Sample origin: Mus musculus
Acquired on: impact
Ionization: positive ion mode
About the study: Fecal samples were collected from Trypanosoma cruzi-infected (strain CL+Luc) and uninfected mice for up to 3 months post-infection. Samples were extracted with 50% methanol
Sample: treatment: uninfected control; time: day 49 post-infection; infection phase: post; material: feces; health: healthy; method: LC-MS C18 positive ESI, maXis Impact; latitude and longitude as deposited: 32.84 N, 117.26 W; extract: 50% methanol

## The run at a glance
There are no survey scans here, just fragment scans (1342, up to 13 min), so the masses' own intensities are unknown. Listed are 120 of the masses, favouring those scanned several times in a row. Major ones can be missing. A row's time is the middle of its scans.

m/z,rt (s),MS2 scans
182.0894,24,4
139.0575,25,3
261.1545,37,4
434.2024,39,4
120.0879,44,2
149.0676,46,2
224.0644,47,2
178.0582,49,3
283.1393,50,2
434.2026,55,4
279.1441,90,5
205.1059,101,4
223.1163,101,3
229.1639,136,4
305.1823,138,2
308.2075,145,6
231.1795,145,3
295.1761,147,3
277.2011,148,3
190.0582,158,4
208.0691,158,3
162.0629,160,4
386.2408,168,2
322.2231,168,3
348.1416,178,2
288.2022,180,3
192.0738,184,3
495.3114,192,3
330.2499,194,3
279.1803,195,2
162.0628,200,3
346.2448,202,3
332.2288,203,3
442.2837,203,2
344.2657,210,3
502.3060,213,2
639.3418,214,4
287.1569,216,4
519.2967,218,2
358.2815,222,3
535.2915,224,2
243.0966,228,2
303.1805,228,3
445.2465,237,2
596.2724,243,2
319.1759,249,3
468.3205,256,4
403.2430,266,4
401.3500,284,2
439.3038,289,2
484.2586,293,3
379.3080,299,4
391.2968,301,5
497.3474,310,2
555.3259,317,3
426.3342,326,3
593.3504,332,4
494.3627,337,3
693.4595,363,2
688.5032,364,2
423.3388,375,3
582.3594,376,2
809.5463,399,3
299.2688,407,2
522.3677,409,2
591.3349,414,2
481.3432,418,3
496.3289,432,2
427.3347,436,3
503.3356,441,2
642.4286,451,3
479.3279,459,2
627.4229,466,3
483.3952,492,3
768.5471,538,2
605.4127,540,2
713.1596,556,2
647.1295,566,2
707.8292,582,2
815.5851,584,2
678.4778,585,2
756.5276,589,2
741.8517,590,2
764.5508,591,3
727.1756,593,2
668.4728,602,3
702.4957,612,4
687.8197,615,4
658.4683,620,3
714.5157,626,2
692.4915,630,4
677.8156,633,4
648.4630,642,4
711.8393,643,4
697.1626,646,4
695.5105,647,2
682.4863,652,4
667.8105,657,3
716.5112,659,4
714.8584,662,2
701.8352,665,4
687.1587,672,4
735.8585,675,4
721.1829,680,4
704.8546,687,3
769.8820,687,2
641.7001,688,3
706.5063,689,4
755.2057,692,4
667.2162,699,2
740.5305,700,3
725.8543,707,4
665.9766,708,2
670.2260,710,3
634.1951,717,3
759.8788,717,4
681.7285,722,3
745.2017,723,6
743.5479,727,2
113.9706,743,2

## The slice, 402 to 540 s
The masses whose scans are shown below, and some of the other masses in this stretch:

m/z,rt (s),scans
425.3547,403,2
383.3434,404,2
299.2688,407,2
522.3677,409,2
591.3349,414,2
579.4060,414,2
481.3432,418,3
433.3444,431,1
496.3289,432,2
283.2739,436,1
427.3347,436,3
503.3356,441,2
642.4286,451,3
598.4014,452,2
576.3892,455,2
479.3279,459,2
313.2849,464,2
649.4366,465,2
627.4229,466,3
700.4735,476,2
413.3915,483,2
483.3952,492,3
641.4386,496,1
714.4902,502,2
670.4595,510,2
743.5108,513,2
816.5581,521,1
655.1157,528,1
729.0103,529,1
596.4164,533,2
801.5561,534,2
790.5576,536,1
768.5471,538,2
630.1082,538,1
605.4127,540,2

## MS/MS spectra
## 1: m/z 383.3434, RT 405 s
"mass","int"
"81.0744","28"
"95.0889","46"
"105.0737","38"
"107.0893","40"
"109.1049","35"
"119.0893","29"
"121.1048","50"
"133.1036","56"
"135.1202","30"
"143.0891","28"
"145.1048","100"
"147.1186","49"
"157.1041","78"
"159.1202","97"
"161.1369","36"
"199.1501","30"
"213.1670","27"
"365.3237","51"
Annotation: Ion formula probably C26H43N2+. This spectrum alone may not be enough to confirm it. Some main peaks are unassigned, so the spectrum may be mixed.

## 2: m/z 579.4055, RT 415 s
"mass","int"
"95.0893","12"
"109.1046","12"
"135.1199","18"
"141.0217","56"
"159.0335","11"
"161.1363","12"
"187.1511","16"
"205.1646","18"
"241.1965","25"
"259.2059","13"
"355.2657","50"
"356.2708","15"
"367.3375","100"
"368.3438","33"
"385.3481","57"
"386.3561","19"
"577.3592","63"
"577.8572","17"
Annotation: Unknown.

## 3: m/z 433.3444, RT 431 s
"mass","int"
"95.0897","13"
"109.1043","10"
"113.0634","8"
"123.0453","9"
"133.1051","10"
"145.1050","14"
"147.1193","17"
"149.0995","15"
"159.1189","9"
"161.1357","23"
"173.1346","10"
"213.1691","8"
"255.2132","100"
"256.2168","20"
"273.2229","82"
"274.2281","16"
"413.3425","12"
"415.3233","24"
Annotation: Ranked ion formulas (unconfirmed): C26H45N2O3+ 0.16.

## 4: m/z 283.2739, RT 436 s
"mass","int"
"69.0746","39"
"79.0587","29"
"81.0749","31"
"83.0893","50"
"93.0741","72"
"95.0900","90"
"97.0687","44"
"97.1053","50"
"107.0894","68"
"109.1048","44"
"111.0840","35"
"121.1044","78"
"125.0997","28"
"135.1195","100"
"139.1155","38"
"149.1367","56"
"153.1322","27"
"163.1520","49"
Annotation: Not annotated.

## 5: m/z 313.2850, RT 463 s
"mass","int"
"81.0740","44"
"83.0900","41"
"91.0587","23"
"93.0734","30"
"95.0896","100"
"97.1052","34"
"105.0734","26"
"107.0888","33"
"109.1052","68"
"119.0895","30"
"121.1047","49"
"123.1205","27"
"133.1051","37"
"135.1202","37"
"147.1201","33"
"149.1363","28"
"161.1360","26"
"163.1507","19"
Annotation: Ion formula probably C18H37N2O2+. This scan alone may not settle the call. Some main peaks are unassigned, so the spectrum may be mixed.

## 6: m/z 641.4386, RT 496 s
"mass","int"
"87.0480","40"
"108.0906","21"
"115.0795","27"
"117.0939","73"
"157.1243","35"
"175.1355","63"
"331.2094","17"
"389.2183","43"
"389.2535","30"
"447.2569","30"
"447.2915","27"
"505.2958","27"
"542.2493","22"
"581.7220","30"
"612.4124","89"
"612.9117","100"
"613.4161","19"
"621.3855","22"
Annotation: Unknown.

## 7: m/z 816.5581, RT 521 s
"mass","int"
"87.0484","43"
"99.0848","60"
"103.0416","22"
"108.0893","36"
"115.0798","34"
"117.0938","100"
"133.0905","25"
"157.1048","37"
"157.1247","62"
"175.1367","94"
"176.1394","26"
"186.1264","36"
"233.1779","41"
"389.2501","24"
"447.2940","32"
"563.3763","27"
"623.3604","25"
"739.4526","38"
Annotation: Ion formula probably C47H79NO8P+. This scan alone may not settle the call.

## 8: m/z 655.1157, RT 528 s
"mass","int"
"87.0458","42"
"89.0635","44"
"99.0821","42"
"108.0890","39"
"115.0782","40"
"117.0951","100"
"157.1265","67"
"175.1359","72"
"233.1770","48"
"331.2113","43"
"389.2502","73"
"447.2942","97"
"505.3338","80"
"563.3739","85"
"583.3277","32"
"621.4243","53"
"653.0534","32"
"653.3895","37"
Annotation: Unknown.

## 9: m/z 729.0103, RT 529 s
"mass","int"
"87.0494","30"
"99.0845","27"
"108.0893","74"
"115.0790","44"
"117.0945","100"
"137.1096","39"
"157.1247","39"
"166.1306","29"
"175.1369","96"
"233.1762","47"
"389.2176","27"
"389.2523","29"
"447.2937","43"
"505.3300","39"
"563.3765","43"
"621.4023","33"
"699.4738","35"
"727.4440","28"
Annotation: No confident match or formula.

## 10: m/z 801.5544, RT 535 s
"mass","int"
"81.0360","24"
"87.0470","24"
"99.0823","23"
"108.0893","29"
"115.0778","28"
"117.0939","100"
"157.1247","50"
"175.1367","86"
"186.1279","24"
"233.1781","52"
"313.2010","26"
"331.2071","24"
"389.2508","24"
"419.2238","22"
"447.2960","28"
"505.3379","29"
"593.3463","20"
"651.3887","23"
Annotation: Not annotated.

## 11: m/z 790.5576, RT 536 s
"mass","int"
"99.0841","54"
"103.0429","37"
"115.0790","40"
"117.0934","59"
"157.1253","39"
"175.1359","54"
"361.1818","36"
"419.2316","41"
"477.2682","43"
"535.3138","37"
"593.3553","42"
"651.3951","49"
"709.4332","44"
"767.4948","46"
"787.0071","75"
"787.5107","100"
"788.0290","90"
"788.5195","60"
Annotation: Ion formula probably C38H80NO15+. This spectrum alone may not be enough to confirm it. Some main peaks are unassigned, so the spectrum may be mixed.

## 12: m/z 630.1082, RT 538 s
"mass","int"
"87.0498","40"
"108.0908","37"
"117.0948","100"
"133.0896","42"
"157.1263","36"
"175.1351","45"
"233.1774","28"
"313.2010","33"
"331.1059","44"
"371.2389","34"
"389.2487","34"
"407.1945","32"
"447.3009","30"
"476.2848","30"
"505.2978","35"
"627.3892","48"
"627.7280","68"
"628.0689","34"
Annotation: Likely siloxane background ion. This scan alone may not settle the call. (p = 0.92)

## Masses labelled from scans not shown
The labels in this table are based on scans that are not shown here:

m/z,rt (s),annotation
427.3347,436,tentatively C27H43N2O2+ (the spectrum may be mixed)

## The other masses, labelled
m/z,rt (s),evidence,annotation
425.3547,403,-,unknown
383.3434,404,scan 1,tentatively C26H43N2+ (the spectrum may be mixed)
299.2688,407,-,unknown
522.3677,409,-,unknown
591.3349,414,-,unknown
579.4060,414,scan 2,unknown
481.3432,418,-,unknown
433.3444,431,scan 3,unknown
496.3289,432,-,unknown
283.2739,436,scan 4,unknown
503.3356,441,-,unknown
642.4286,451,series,"likely an ethoxylated polymer, one of a series with steps of C2H4O"
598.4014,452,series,"likely an ethoxylated polymer, one of a series with steps of C2H4O"
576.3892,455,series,"likely an ethoxylated polymer, one of a series with steps of C2H4O"
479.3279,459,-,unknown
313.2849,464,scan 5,tentatively C18H37N2O2+ (the spectrum may be mixed)
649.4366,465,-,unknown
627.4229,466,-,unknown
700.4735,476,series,"likely an ethoxylated polymer, one of a series with steps of C2H4O"
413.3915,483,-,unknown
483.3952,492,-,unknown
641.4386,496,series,"likely an ethoxylated polymer, one of a series with steps of C2H4O"
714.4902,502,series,"likely an ethoxylated polymer, one of a series with steps of C2H4O"
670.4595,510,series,"likely an ethoxylated polymer, one of a series with steps of C2H4O"
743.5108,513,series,"likely an ethoxylated polymer, one of a series with steps of C2H4O"
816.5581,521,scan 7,"tentatively C47H79NO8P+, in a PEG-type series, so probably a contaminant"
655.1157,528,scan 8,unknown
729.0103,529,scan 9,unknown
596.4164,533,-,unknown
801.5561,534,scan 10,unknown
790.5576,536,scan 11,tentatively C38H80NO15+ (the spectrum may be mixed)
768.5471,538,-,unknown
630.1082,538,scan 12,probably a siloxane background ion
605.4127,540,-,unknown